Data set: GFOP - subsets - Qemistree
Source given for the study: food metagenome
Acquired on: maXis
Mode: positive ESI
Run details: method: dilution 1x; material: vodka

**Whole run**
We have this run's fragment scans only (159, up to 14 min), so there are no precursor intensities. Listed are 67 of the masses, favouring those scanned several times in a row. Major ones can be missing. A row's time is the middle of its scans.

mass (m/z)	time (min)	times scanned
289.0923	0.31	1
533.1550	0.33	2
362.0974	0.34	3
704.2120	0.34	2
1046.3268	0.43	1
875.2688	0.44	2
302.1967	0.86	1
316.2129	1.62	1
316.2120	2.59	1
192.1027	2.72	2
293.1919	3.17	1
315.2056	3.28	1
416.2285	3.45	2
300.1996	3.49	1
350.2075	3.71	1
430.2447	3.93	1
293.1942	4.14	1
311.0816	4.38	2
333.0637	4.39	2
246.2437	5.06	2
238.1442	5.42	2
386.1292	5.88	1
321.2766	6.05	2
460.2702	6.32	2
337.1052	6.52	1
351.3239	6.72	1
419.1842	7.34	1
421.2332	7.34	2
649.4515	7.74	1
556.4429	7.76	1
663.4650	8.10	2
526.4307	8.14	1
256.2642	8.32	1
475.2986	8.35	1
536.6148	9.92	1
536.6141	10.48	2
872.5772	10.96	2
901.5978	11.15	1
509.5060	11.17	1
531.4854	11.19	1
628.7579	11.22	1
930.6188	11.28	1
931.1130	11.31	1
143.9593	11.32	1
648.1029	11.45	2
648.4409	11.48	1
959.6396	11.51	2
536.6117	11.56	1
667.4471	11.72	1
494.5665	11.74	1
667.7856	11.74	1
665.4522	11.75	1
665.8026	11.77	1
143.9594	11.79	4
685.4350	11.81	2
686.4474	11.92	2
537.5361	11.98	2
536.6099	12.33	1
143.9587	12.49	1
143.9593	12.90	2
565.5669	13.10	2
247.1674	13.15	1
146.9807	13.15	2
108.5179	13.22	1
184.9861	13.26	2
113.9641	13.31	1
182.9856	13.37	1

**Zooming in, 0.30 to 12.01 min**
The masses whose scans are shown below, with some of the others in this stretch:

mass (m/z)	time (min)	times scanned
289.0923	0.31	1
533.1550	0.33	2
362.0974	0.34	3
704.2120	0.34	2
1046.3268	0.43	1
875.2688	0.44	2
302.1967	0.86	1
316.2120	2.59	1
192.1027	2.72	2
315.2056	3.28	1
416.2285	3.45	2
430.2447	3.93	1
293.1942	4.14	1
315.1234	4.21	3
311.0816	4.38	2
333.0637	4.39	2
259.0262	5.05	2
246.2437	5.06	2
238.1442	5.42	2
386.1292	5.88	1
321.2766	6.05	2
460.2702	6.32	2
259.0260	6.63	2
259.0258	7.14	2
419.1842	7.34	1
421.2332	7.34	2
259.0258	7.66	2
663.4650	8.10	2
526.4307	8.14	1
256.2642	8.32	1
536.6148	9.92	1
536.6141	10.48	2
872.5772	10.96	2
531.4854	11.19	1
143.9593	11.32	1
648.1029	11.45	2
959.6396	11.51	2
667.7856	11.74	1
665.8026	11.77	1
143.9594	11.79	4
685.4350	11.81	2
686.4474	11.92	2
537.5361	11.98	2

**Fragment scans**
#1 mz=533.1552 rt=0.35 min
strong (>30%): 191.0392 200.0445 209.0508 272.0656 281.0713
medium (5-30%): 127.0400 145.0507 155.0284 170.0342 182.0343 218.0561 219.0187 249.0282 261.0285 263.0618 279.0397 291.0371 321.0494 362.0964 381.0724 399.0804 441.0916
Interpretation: Precursor loses C12H20O10 to 209.0508. Small ions: 127.0400 C6H7O3+. No confident formula. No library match.

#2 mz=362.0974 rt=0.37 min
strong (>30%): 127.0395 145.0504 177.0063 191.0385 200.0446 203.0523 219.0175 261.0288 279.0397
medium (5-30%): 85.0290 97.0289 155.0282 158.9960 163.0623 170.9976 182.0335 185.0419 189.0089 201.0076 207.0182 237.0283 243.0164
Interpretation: Precursor loses C6H10O5 to 200.0446, C6H12O6 to 182.0335. Small ions: 127.0395 C6H7O3+, 97.0289 C5H5O2+, 85.0290 C4H5O2+. No confident formula. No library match.

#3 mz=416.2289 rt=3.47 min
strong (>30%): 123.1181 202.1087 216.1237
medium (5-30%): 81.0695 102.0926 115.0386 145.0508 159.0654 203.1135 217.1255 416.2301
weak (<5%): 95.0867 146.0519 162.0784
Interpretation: Likely formula C20H33NO8 ([M+H]+, ion C20H34NO8+). This scan alone may not settle the call.
Peak assignments:
  81.0695 C6H9+
  115.0386 C5H7O3+
  159.0654 C7H11O4+
  202.1087 C9H16NO4+
  216.1237 C10H18NO4+
  416.2301 C20H34NO8+ (precursor)

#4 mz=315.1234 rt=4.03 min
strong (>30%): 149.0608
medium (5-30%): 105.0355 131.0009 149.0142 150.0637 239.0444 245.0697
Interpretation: Composition C18H19O5+; not identified further. This scan alone may not settle the call.

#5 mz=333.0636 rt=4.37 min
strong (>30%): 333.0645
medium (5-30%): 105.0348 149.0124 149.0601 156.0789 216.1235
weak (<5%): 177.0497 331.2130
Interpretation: [M+Na]+ of C12H14N4O4S, probably Sulfadimethoxine, COc1cc(NS(=O)(=O)c2ccc(N)cc2)nc(OC)n1. Likely class: Benzene and substituted derivatives. This ion alone may not settle the call.
Peak assignments:
  149.0601 C9H9O2+
  156.0789 C9H11NNa+
  177.0497 C6H8N3NaO2+•
  333.0645 C12H14N4NaO4S+ (precursor)

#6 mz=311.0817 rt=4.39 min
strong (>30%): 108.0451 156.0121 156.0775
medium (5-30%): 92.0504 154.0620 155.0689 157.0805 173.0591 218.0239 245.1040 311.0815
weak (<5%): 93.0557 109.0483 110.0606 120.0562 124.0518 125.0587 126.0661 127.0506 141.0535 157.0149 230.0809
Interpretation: Appears at about the same time as scan 5, and together they fit one molecule, C12H14N4O4S, as [M+Na]+ there and [M+H]+ here. [M+H]+ of C12H14N4O4S, probably Sulfadimethoxine, COc1cc(NS(=O)(=O)c2ccc(N)cc2)nc(OC)n1. Likely class: Benzene and substituted derivatives.
Structure candidates for C12H14N4O4S [M+H]+, most likely first:
  Sulfadimethoxine, COc1cc(NS(=O)(=O)c2ccc(N)cc2)nc(OC)n1 (0.79)
  sulphamoprine, COc1cc(OC)nc(NS(=O)(=O)c2ccc(N)cc2)n1 (0.09)
  Sulfadoxine, COc1ncnc(NS(=O)(=O)c2ccc(N)cc2)c1OC (0.05)
  something else (0.07)
Peak assignments:
  92.0504 C6H6N+
  108.0451 C6H6NO+
  154.0620 C6H8N3O2+
  156.0121 C6H6NO2S+
  156.0775 C6H10N3O2+
  218.0239 C6H8N3O4S+ (loss of C6H7N)
  245.1040 C12H13N4O2+ (loss of H2O2S)
  311.0815 C12H15N4O4S+ (precursor)

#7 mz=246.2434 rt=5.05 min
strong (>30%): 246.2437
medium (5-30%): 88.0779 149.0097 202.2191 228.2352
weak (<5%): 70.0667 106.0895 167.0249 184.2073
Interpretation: Composition C14H32NO2+; not identified further. This scan alone may not settle the call.

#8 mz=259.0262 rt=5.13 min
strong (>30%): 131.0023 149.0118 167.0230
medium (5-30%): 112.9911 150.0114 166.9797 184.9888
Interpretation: Likely metal adduct ion.

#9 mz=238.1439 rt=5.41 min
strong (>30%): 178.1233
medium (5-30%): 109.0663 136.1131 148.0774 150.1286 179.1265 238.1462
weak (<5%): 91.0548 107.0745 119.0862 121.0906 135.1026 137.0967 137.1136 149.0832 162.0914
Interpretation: Likely formula C13H19NO3 ([M+H]+, ion C13H20NO3+).
Peak assignments:
  136.1131 C9H14N+
  150.1286 C10H16N+ (loss of C3H4O3)
  178.1233 C11H16NO+ (loss of C2H4O2)
  238.1462 C13H20NO3+ (precursor)

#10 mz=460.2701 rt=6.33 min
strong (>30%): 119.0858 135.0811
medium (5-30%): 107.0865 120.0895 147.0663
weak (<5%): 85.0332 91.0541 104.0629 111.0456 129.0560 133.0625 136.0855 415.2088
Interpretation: Small ions: 135.0811 C9H11O+, 119.0858 C9H11+, 107.0865 C8H11+. No confident formula. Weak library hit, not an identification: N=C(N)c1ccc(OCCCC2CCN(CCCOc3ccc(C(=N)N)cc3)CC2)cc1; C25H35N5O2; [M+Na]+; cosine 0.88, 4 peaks.

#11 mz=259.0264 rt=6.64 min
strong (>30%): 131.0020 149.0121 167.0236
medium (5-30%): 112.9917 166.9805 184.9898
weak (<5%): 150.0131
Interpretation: Likely metal adduct ion.

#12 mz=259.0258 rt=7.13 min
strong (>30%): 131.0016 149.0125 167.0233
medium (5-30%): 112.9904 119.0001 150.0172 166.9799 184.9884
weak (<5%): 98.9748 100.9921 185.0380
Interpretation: Likely metal adduct ion.

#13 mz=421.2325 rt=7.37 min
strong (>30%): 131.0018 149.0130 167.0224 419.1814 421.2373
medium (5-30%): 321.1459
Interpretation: [M+Na]+ of C18H39O7P, probably Tri(butoxyethyl)phosphate, CCCCOCCOP(=O)(OCCOCCCC)OCCOCCCC. Likely class: Organic phosphoric acids and derivatives. This scan alone may not settle the call.
Structure candidates for C18H39O7P [M+Na]+, most likely first:
  Tri(butoxyethyl)phosphate, CCCCOCCOP(=O)(OCCOCCCC)OCCOCCCC (0.85)
  something else (0.15)

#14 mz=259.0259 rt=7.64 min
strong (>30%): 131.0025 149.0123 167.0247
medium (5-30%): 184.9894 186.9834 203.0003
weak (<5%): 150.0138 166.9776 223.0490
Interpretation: Likely metal adduct ion.

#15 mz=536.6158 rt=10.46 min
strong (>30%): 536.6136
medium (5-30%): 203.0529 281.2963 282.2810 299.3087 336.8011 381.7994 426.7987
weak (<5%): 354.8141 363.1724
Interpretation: Best ion formula, uncertain: C37H78N+.

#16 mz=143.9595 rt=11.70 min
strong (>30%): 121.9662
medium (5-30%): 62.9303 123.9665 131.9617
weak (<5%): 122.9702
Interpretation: Likely inorganic or metal-containing ion.

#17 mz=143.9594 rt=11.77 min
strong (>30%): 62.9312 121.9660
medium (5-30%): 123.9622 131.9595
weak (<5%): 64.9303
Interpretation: Likely inorganic or metal-containing ion.

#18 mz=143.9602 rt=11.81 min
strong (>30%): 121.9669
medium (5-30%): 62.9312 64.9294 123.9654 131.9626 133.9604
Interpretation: Likely inorganic or metal-containing ion.

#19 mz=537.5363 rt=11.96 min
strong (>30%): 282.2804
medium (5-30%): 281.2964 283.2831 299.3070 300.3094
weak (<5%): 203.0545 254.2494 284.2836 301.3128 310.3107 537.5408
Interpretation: Tentatively N-[2-(hexadecanoylamino)ethyl]hexadecanamide, CCCCCCCCCCCCCCCC(=O)NCCNC(=O)CCCCCCCCCCCCCCC or a related isomer (C34H68N2O2, [M+H]+). Likely class: Fatty Acyls.
Peak assignments:
  281.2964 C18H37N2+
  282.2804 C18H36NO+
  299.3070 C18H39N2O+
  537.5408 C34H69N2O2+ (precursor)

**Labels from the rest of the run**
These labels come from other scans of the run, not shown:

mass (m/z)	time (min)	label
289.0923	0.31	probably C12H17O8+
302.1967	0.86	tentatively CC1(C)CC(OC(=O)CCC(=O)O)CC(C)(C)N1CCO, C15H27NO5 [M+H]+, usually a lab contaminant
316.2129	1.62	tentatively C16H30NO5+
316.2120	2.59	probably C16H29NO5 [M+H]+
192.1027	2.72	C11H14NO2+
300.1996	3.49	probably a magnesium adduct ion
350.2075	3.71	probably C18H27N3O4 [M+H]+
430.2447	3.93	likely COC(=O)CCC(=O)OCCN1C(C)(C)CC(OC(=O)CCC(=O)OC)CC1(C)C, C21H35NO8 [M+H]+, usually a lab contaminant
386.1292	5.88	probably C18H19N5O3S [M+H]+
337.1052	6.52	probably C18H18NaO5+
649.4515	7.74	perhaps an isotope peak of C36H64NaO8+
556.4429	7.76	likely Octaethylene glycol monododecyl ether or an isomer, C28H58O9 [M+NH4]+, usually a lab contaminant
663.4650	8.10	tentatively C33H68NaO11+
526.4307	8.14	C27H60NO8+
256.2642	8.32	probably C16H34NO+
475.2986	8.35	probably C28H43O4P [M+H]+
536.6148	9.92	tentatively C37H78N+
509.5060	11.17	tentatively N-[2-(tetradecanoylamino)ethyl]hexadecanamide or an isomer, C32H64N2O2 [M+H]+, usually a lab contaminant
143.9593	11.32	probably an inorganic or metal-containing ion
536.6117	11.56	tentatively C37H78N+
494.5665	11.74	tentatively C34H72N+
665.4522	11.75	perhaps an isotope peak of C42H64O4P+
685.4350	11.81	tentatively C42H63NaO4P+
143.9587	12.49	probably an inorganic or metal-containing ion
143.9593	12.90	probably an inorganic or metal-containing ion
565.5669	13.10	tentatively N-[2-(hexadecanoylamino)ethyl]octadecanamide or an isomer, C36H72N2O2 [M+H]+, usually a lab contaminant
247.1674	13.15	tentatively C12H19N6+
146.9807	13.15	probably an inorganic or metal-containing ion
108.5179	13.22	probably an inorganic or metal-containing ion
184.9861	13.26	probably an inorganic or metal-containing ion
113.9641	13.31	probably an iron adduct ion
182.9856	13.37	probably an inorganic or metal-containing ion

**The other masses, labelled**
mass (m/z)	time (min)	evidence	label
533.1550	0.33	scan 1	unknown
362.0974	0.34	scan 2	unknown
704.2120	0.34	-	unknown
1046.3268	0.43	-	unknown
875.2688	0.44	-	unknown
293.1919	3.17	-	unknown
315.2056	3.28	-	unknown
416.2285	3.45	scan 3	probably C20H33NO8 [M+H]+
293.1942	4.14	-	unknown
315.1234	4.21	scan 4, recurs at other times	probably C18H19O5+ (perhaps background, or a peak's tail)
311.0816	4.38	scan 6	likely Sulfadimethoxine, C12H14N4O4S [M+H]+, often an added standard
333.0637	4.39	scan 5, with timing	probably [M+Na]+ of the molecule that gives 311.0816 (likely Sulfadimethoxine), often an added standard
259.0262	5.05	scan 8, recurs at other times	probably a metal adduct ion (perhaps background, or a peak's tail)
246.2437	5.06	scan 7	probably C14H32NO2+
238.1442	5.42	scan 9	probably C13H19NO3 [M+H]+
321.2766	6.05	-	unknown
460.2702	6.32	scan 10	unknown
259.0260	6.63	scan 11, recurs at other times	probably a metal adduct ion (perhaps background, or a peak's tail)
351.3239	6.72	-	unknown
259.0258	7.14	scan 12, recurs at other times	probably a metal adduct ion (perhaps background, or a peak's tail)
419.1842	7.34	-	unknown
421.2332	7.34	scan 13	likely Tri(butoxyethyl)phosphate, C18H39O7P [M+Na]+, usually a lab contaminant
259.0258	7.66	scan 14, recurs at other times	probably a metal adduct ion (perhaps background, or a peak's tail)
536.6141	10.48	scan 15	tentatively C37H78N+
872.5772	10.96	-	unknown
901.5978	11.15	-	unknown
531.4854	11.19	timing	probably [M+Na]+ of the molecule that gives 509.5060 (C32H64N2O2), usually a lab contaminant
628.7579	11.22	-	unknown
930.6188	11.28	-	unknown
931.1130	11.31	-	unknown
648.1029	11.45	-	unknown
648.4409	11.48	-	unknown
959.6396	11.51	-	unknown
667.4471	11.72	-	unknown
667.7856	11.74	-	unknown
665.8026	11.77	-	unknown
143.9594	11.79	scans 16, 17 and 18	probably an inorganic or metal-containing ion
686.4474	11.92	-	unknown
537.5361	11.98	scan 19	tentatively N-[2-(hexadecanoylamino)ethyl]hexadecanamide or an isomer, C34H68N2O2 [M+H]+, usually a lab contaminant
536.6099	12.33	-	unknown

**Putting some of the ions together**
- At 4.38 min, 2 masses probably come from one molecule, likely Sulfadimethoxine (C12H14N4O4S), often an added standard: 311.0816 [M+H]+ and 333.0637 [M+Na]+.
- At 11.17 min, 2 masses probably come from one molecule, tentatively N-[2-(tetradecanoylamino)ethyl]hexadecanamide or an isomer (C32H64N2O2), usually a lab contaminant: 509.5060 [M+H]+ and 531.4854 [M+Na]+.